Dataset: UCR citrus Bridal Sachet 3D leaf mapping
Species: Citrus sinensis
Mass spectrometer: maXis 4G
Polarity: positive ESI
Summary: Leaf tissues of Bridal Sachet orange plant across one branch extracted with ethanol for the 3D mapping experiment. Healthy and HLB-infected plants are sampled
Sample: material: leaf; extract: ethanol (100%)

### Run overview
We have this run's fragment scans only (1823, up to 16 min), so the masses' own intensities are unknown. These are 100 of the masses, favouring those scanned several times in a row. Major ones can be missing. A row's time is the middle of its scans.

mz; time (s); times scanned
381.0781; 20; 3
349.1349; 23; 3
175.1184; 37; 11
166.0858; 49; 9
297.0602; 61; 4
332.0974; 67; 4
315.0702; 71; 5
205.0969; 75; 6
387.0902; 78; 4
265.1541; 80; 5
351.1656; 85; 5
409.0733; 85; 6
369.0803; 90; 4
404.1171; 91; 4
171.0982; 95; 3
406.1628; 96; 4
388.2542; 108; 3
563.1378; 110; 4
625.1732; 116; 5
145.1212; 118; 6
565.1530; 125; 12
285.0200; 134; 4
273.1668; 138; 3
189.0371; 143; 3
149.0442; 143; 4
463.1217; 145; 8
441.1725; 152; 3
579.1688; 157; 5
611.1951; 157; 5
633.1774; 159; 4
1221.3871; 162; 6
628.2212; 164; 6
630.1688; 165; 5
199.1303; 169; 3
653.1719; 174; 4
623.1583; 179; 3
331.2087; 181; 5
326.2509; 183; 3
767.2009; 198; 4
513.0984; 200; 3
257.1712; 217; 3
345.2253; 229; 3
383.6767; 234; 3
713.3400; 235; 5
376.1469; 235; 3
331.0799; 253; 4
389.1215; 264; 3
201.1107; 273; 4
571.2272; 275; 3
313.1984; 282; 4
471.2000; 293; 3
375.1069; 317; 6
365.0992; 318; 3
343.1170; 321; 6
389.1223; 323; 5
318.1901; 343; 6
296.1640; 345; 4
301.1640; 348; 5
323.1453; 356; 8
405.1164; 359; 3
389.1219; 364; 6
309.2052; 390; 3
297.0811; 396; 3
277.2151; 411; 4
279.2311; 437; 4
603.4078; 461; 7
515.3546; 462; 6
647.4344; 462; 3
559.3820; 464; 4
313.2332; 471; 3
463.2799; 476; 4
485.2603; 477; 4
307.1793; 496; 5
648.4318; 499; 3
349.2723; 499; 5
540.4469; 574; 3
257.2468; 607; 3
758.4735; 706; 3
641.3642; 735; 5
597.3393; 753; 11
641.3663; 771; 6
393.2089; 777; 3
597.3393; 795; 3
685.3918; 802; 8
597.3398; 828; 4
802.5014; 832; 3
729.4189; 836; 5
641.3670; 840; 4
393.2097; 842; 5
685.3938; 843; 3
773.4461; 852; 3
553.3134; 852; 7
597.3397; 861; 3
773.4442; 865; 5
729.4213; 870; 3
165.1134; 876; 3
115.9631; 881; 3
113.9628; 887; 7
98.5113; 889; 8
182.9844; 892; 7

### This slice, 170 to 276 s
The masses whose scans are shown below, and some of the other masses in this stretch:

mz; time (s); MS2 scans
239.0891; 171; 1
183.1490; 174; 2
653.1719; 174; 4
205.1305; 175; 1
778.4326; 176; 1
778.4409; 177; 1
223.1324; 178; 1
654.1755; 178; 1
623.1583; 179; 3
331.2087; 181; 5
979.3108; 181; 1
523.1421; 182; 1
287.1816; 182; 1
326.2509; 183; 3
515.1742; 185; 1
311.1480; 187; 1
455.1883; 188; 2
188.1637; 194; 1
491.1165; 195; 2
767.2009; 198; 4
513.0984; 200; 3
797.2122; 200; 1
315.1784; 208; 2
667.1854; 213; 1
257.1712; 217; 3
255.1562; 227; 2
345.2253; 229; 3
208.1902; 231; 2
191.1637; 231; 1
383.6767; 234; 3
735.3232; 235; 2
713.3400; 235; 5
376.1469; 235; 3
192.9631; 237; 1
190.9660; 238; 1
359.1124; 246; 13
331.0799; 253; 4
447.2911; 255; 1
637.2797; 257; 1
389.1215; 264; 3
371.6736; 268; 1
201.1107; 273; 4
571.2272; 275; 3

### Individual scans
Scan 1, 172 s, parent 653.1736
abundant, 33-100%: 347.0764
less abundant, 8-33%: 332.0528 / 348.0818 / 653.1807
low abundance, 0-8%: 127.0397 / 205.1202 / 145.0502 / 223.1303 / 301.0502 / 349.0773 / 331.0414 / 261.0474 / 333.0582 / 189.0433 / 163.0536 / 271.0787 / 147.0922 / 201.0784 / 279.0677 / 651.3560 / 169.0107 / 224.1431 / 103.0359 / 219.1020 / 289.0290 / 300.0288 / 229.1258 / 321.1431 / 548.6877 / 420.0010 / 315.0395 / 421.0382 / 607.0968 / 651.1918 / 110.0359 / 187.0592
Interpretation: Ion formula C29H33O17+; adduct and structure open. (p = 1.00).
Peak formulas, by exact mass:
- 347.0764 C17H15O8+
- 223.1303 C13H19O3+
- 205.1202 C13H17O2+
- 145.0502 C6H9O4+
- 127.0397 C6H7O3+

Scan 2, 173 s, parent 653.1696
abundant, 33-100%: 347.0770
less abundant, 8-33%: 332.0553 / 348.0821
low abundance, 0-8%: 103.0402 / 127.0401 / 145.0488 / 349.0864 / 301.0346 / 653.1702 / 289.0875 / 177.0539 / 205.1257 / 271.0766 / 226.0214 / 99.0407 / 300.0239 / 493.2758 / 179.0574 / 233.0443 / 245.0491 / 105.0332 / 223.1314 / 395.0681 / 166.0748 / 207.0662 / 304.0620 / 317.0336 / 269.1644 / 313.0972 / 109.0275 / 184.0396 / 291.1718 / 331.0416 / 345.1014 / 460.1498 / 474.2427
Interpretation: Ion formula C29H33O17+; adduct and structure open. (p = 1.00).
Peak formulas, by exact mass:
- 653.1702 C29H33O17+ precursor
- 347.0770 C17H15O8+
- 301.0346 C15H9O7+
- 145.0488 C6H9O4+

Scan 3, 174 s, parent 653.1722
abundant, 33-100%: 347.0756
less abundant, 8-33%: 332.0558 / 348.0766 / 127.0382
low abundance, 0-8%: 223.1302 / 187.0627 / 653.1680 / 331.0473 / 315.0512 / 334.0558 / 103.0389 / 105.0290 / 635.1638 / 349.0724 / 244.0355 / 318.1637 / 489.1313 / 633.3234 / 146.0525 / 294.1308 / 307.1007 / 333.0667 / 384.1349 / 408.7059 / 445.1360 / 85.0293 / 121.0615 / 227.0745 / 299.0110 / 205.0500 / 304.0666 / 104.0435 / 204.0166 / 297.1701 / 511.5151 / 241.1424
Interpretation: Ion formula C29H33O17+; adduct and structure open. (p = 1.00).
Peak formulas, by exact mass:
- 653.1680 C29H33O17+ precursor
- 347.0756 C17H15O8+
- 127.0382 C6H7O3+

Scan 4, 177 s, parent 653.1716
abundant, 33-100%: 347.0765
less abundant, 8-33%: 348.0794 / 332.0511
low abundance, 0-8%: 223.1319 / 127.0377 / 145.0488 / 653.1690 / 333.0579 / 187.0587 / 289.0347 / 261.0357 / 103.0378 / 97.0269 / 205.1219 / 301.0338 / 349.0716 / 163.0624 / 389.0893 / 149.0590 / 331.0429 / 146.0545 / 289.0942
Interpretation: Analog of Spinacetin 3-gentiobioside (COc1cc(-c2oc3cc(O)c(OC)c(O)c3c(=O)c2OC2OC(COC3OC(CO)C(O)C(O)C3O)C(O)C(O)C2O)ccc1O); mass difference -18.0106, -H2O. (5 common, 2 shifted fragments) That gives C29H33O17+. Treat the relationship as a lead only.
Peak formulas, by exact mass:
- 653.1690 C29H33O17+ precursor
- 347.0765 C17H15O8+
- 331.0429 C16H11O8+
- 289.0347 C14H9O7+
- 145.0488 C6H9O4+
- 127.0377 C6H7O3+
- 97.0269 C5H5O2+

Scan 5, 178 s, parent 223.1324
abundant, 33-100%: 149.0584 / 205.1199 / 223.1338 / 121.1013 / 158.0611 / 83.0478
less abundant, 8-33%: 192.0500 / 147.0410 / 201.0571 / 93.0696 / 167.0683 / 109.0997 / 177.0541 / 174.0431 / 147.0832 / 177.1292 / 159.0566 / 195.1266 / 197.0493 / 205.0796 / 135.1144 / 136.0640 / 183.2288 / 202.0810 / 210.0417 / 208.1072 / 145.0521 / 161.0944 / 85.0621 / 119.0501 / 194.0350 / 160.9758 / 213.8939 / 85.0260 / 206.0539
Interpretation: Ion formula C13H19O3+; adduct and structure open. (p = 0.96).
Peak formulas, by exact mass:
- 223.1338 C13H19O3+ precursor
- 205.1199 C13H17O2+ loss of H2O
- 167.0683 C9H11O3+ loss of C4H8
- 161.0944 C11H13O+ loss of C2H6O2
- 149.0584 C9H9O2+ loss of C4H10O
- 121.1013 C9H13+ loss of C4H6O3
- 119.0501 C8H7O+ loss of C5H12O2
- 109.0997 C8H13+ loss of C5H6O3
- 93.0696 C7H9+ loss of C6H10O3
- 83.0478 C5H7O+ loss of C8H12O2

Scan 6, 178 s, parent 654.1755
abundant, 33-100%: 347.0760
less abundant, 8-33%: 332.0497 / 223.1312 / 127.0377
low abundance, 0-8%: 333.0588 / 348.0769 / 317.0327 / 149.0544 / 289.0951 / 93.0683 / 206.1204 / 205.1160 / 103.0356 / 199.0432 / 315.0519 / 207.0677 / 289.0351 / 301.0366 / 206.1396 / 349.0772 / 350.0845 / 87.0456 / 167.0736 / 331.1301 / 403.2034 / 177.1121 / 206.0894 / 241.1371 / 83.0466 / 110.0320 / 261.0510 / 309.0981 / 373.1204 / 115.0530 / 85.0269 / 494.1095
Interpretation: Ion formula probably C29H33O17+. The selected precursor is its M+1 isotope peak. (p = 0.86)

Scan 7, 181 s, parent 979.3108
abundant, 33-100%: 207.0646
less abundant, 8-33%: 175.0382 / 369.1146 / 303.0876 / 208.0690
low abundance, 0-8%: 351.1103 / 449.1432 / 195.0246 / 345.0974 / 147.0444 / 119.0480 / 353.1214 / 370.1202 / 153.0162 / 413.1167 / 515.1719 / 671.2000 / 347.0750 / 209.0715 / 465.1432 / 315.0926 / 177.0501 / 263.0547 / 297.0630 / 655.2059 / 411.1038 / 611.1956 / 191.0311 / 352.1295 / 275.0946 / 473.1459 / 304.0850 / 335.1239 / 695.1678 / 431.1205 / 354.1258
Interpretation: Ion formula C45H55O24+; adduct and structure open. (p = 0.99).
Peak formulas, by exact mass:
- 369.1146 C17H21O9+
- 351.1103 C10H23O13+
- 303.0876 C16H15O6+
- 207.0646 C11H11O4+
- 175.0382 C10H7O3+

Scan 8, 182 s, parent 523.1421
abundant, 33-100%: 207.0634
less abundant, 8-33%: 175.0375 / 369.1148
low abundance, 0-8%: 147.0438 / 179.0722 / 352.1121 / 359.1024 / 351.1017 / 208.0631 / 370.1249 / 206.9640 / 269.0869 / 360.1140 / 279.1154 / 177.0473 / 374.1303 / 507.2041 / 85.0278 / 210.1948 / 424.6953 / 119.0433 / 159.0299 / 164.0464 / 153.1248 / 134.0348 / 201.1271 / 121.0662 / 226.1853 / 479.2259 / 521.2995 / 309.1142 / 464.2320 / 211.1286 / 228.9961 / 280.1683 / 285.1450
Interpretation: C24H27O13+; most likely C24H26O13 as [M+H]+. No structure assigned. (p = 0.94). Class: Organooxygen compounds.
Peak formulas, by exact mass:
- 369.1148 C17H21O9+ loss of C7H6O4
- 207.0634 C11H11O4+
- 175.0375 C10H7O3+
- 147.0438 C9H7O2+

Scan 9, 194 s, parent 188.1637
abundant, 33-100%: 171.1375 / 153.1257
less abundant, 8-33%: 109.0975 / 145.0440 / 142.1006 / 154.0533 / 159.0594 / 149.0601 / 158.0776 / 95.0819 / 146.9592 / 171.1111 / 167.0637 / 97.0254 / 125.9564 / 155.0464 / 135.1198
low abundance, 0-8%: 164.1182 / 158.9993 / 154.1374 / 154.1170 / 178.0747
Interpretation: Ion formula C10H22NO2+; adduct and structure open. (p = 0.99).
Peak formulas, by exact mass:
- 171.1375 C10H19O2+ loss of NH3
- 153.1257 C10H17O+ loss of H2O + NH3

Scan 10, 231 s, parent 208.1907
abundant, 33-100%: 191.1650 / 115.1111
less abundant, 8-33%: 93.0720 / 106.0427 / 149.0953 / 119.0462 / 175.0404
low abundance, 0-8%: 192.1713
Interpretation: Ion formula C10H26NO3+; adduct and structure open. This ion alone may not settle the call. (p = 0.91).
Peak formulas, by exact mass:
- 191.1650 C10H23O3+ loss of NH3
- 115.1111 C7H15O+

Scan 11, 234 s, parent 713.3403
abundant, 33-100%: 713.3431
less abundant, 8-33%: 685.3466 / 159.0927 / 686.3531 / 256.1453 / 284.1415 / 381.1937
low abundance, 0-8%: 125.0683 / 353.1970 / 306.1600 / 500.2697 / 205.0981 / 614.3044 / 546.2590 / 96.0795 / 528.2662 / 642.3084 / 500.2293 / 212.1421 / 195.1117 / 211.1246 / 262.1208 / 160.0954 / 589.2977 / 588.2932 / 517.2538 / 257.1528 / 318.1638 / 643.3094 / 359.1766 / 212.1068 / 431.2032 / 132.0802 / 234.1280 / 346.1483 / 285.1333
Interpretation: C37H45N8O7+; most likely C37H44N8O7 as [M+H]+. No structure assigned. (p = 0.96). Class: Carboxylic acids and derivatives.
Chance of each structure for C37H44N8O7 [M+H]+:
- CC1NC(=O)CNC(=O)CNC(=O)C(Cc2ccccc2)NC(=O)C(Cc2c[nH]c3ccccc23)NC(=O)C2CCCN2C(=O)C2CCCN2C1=O (in silico), p=21%
- other, p=79%
Peak formulas, by exact mass:
- 713.3431 C37H45N8O7+ precursor
- 685.3466 C36H45N8O6+ loss of CO
- 614.3044 C33H40N7O5+ loss of C4H5NO2
- 306.1600 C19H20N3O+
- 262.1208 C18H16NO+
- 257.1528 C17H21O2+
- 212.1421 C15H18N+
- 212.1068 C14H14NO+
- 205.0981 C11H13N2O2+
- 195.1117 C10H15N2O2+
- 132.0802 C9H10N+
- 96.0795 C6H10N+

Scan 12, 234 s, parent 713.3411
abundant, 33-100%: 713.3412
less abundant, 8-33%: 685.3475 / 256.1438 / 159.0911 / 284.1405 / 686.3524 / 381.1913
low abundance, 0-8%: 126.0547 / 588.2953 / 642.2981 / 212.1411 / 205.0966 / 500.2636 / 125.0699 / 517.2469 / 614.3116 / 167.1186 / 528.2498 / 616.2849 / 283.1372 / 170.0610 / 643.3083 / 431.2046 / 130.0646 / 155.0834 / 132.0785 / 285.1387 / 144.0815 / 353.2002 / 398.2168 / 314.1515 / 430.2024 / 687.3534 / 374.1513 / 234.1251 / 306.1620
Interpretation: C37H45N8O7+; most likely C37H44N8O7 as [M+H]+. No structure assigned. (p = 0.96). Class: Carboxylic acids and derivatives.
Chance of each structure for C37H44N8O7 [M+H]+:
- CC1NC(=O)CNC(=O)CNC(=O)C(Cc2ccccc2)NC(=O)C(Cc2c[nH]c3ccccc23)NC(=O)C2CCCN2C(=O)C2CCCN2C1=O (in silico), p=21%
- other, p=79%
Peak formulas, by exact mass:
- 713.3412 C37H45N8O7+ precursor
- 685.3475 C36H45N8O6+ loss of CO
- 642.2981 C34H40N7O6+ loss of C3H5NO
- 616.2849 C32H38N7O6+ loss of C5H7NO
- 614.3116 C33H40N7O5+ loss of C4H5NO2
- 256.1438 C15H18N3O+
- 212.1411 C15H18N+
- 205.0966 C11H13N2O2+
- 170.0610 C11H8NO+
- 167.1186 C9H15N2O+
- 159.0911 C10H11N2+
- 155.0834 C12H11+
- 144.0815 C10H10N+
- 130.0646 C9H8N+
- 126.0547 C6H8NO2+
- 125.0699 C6H9N2O+

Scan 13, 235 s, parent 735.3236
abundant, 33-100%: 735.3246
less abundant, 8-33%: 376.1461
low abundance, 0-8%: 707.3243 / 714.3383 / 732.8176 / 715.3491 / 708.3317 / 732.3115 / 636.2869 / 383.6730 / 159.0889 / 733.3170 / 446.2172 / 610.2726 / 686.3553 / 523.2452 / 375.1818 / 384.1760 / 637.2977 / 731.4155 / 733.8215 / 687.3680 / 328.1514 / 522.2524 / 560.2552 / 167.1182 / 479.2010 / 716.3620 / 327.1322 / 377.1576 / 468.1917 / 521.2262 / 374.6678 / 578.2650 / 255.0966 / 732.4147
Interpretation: Elutes with scan 11, and together they fit one molecule, C37H44N8O7, as [M+H]+ there and [M+Na]+ here. [M+Na]+ of C37H44N8O7; a weak lead is Citrusin II, CC1NC(=O)C2CCCN2C(=O)CNC(=O)CNC(=O)C(Cc2c[nH]c3ccccc23)NC(=O)C(Cc2ccccc2)NC(=O)C2CCCN2C1=O or something close to it. (p = 0.51).
Peak formulas, by exact mass:
- 735.3246 C37H44N8NaO7+ precursor
- 707.3243 C36H44N8NaO6+ loss of CO
- 167.1182 C9H15N2O+
- 159.0889 C8H12N2Na+

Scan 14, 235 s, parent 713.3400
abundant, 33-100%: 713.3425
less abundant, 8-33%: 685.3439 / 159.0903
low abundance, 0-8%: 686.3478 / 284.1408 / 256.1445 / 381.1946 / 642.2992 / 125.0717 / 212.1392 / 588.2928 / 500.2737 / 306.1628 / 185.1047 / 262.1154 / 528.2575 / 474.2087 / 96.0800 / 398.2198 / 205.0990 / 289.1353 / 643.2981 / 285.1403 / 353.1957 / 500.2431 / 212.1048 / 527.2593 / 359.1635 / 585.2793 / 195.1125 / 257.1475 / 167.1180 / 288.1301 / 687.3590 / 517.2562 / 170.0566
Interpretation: Elutes with scan 13, and together they fit one molecule, C37H44N8O7, as [M+Na]+ there and [M+H]+ here. The ion is then C37H45N8O7+.
Chance of each structure for C37H44N8O7 [M+H]+:
- CC1NC(=O)CNC(=O)CNC(=O)C(Cc2ccccc2)NC(=O)C(Cc2c[nH]c3ccccc23)NC(=O)C2CCCN2C(=O)C2CCCN2C1=O (in silico), p=21%
- other, p=79%
Peak formulas, by exact mass:
- 713.3425 C37H45N8O7+ precursor
- 685.3439 C36H45N8O6+ loss of CO
- 643.2981 C33H39N8O6+ loss of C4H6O
- 642.2992 C34H40N7O6+ loss of C3H5NO
- 306.1628 C12H24N3O6+
- 289.1353 C8H17N8O4+
- 288.1301 C10H18N5O5+
- 256.1445 C15H18N3O+
- 212.1392 C10H18N3O2+
- 205.0990 C16H13+
- 195.1125 C10H15N2O2+
- 167.1180 C9H15N2O+
- 159.0903 C10H11N2+
- 125.0717 C6H9N2O+
- 96.0800 C6H10N+

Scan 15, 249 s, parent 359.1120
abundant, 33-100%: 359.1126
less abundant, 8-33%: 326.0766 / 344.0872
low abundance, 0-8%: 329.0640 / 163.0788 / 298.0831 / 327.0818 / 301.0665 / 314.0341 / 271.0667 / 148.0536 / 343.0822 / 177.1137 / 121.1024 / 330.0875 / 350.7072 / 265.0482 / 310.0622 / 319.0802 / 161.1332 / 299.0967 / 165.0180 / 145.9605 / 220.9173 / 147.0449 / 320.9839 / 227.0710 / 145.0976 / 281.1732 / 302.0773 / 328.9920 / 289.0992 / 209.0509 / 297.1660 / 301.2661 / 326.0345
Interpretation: C19H19O7+; most likely C19H18O7 as [M+H]+. No structure assigned. (p = 0.91). Class: Flavonoids.
Chance of each structure for C19H18O7 [M+H]+:
- COc1cc(OC)c2c(=O)c(O)c(-c3ccc(OC)c(OC)c3)oc2c1, p=9%
- COc1ccc(-c2oc3cc(OC)c(OC)c(O)c3c(=O)c2C)cc1O, p=7%
- Santoflavone, COc1cc2c(=O)c(OC)c(-c3ccc(OC)c(OC)c3)oc2cc1O, p=3%
- other, p=81%
Peak formulas, by exact mass:
- 359.1126 C19H19O7+ precursor
- 343.0822 C18H15O7+ loss of CH4
- 329.0640 C17H13O7+ loss of C2H6
- 319.0802 C16H15O7+ loss of C3H4
- 265.0482 C16H9O4+
- 227.0710 C14H11O3+ loss of C5H8O4
- 165.0180 C8H5O4+ loss of C11H14O3
- 147.0449 C9H7O2+

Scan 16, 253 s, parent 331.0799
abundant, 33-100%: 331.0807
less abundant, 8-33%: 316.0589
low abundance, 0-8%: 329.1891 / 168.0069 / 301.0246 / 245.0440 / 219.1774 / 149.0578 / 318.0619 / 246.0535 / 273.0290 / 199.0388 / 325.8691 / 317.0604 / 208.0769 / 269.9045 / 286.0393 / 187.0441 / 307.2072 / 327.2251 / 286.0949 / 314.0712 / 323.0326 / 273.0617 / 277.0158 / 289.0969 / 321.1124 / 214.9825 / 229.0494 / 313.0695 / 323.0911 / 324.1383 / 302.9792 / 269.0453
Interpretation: Ion formula C17H15O7+; adduct and structure open. (p = 0.97). Class: Flavonoids.
Peak formulas, by exact mass:
- 331.0807 C17H15O7+ precursor
- 245.0440 C13H9O5+ loss of C4H6O2
- 199.0388 C12H7O3+ loss of C5H8O4
- 149.0578 C9H9O2+ loss of C8H6O5

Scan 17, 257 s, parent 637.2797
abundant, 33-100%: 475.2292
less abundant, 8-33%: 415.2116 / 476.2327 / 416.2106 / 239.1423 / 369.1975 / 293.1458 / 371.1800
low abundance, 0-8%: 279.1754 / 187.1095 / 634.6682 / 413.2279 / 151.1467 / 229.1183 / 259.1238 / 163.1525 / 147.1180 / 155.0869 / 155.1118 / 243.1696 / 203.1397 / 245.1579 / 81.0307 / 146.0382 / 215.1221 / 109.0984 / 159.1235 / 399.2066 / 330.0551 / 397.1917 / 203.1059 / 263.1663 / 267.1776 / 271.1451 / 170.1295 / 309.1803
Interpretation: C32H45O13+; most likely C32H44O13 as [M+H]+. No structure assigned. This scan alone may not settle the call. (p = 0.88).
Peak formulas, by exact mass:
- 475.2292 C26H35O8+ loss of C6H10O5
- 415.2116 C24H31O6+
- 413.2279 C25H33O5+
- 279.1754 C20H23O+
- 271.1451 C21H19+
- 267.1776 C12H27O6+
- 239.1423 C17H19O+
- 203.1059 C13H15O2+
- 187.1095 C13H15O+
- 151.1467 C11H19+

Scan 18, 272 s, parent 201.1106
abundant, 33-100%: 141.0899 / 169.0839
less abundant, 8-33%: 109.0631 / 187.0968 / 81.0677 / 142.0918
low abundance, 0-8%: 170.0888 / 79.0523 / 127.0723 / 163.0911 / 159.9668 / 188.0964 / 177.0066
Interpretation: C10H17O4+; most likely C10H16O4 as [M+H]+. No structure assigned. (p = 0.99).
Chance of each structure for C10H16O4 [M+H]+:
- dimethyl cyclohexanedicarboxylate, COC(=O)C1CCC(C(=O)OC)CC1, p=21%
- dimethyl cyclohexane-1,1-dicarboxylate, COC(=O)C1(C(=O)OC)CCCCC1, p=8%
- dimethyl (1R,2R)-cyclohexane-1,2-dicarboxylate, COC(=O)C1CCCCC1C(=O)OC, p=4%
- dimethyl 3-methylcyclopentane-1,1-dicarboxylate, COC(=O)C1(C(=O)OC)CCC(C)C1, p=4%
- other, p=63%
Peak formulas, by exact mass:
- 187.0968 C9H15O4+ loss of CH2
- 169.0839 C9H13O3+ loss of CH4O
- 141.0899 C8H13O2+ loss of C2H4O2
- 109.0631 C7H9O+ loss of C3H8O3

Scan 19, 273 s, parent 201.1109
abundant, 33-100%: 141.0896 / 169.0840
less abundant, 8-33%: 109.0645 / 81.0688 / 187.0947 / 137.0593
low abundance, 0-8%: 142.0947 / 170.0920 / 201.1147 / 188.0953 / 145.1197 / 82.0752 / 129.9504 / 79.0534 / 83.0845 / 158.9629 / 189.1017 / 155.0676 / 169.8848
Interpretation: C10H17O4+; most likely C10H16O4 as [M+H]+. No structure assigned. (p = 0.98).
Chance of each structure for C10H16O4 [M+H]+:
- dimethyl cyclohexanedicarboxylate, COC(=O)C1CCC(C(=O)OC)CC1, p=21%
- dimethyl cyclohexane-1,1-dicarboxylate, COC(=O)C1(C(=O)OC)CCCCC1, p=8%
- dimethyl (1R,2R)-cyclohexane-1,2-dicarboxylate, COC(=O)C1CCCCC1C(=O)OC, p=4%
- dimethyl 3-methylcyclopentane-1,1-dicarboxylate, COC(=O)C1(C(=O)OC)CCC(C)C1, p=4%
- other, p=63%
Peak formulas, by exact mass:
- 187.0947 C9H15O4+ loss of CH2
- 169.0840 C9H13O3+ loss of CH4O
- 141.0896 C8H13O2+ loss of C2H4O2
- 137.0593 C8H9O2+
- 109.0645 C7H9O+ loss of C3H8O3
- 81.0688 C6H9+ loss of C4H8O4

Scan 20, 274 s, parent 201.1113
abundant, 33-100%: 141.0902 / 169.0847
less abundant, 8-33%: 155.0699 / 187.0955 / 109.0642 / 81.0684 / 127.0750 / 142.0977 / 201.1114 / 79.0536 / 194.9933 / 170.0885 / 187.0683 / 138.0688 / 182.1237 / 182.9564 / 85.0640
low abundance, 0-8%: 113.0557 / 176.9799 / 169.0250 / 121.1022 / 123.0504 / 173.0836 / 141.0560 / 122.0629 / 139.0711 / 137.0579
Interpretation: C10H17O4+; most likely C10H16O4 as [M+H]+. No structure assigned. (p = 0.94).
Chance of each structure for C10H16O4 [M+H]+:
- dimethyl cyclohexanedicarboxylate, COC(=O)C1CCC(C(=O)OC)CC1, p=21%
- dimethyl cyclohexane-1,1-dicarboxylate, COC(=O)C1(C(=O)OC)CCCCC1, p=8%
- dimethyl (1R,2R)-cyclohexane-1,2-dicarboxylate, COC(=O)C1CCCCC1C(=O)OC, p=4%
- dimethyl 3-methylcyclopentane-1,1-dicarboxylate, COC(=O)C1(C(=O)OC)CCC(C)C1, p=4%
- other, p=63%
Peak formulas, by exact mass:
- 201.1114 C10H17O4+ precursor
- 187.0955 C9H15O4+ loss of CH2
- 169.0847 C9H13O3+ loss of CH4O
- 155.0699 C8H11O3+ loss of C2H6O
- 141.0902 C8H13O2+ loss of C2H4O2
- 137.0579 C8H9O2+
- 127.0750 C7H11O2+ loss of C3H6O2
- 121.1022 C9H13+ loss of CH4O4
- 109.0642 C7H9O+ loss of C3H8O3
- 85.0640 C5H9O+ loss of C5H8O3
- 81.0684 C6H9+ loss of C4H8O4
- 79.0536 C6H7+ loss of C4H10O4

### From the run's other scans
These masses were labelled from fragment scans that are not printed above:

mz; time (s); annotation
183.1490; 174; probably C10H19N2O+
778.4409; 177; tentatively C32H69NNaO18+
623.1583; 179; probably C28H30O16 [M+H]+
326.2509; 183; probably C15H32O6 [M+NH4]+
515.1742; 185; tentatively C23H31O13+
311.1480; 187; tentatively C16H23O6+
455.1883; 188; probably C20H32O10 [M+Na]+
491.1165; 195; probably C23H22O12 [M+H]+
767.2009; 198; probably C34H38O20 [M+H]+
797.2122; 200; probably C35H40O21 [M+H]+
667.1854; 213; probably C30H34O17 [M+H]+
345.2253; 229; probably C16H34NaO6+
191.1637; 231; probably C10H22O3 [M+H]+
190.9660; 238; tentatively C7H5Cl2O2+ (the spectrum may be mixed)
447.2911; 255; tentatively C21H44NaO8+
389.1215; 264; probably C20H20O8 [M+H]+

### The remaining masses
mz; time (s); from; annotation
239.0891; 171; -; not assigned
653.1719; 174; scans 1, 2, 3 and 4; C29H33O17+
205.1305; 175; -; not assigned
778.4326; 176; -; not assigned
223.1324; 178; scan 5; C13H19O3+
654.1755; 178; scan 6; perhaps an isotope peak of C29H33O17+
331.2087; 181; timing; probably [M+Na]+ of the molecule that gives 326.2509 (C15H32O6)
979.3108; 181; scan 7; C45H55O24+
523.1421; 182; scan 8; probably C24H26O13 [M+H]+
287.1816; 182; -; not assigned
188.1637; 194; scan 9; C10H22NO2+
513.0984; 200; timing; probably [M+Na]+ of the molecule that gives 491.1165 (C23H22O12)
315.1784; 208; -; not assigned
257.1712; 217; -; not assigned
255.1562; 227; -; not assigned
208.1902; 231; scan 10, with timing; probably [M+NH4]+ of the molecule that gives 191.1637 (C10H22O3)
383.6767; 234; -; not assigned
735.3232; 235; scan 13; tentatively Citrusin II or an isomer, C37H44N8O7 [M+Na]+
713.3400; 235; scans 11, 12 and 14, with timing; probably [M+H]+ of the molecule that gives 735.3232 (tentatively Citrusin II or an isomer)
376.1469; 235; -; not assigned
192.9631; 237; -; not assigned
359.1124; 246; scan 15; probably C19H18O7 [M+H]+
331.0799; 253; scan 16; C17H15O7+
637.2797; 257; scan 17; probably C32H44O13 [M+H]+
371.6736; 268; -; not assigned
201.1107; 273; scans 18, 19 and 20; probably C10H16O4 [M+H]+
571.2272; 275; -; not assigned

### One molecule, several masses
- At 183 s, 2 masses probably come from one molecule, C15H32O6: 326.2509 [M+NH4]+ and 331.2087 [M+Na]+.
- At 195 s, 2 masses probably come from one molecule, C23H22O12: 491.1165 [M+H]+ and 513.0984 [M+Na]+.
- At 231 s, 2 masses probably come from one molecule, C10H22O3: 191.1637 [M+H]+ and 208.1902 [M+NH4]+.
- At 235 s, 2 masses probably come from one molecule, tentatively Citrusin II or an isomer (C37H44N8O7): 735.3232 [M+Na]+ and 713.3400 [M+H]+.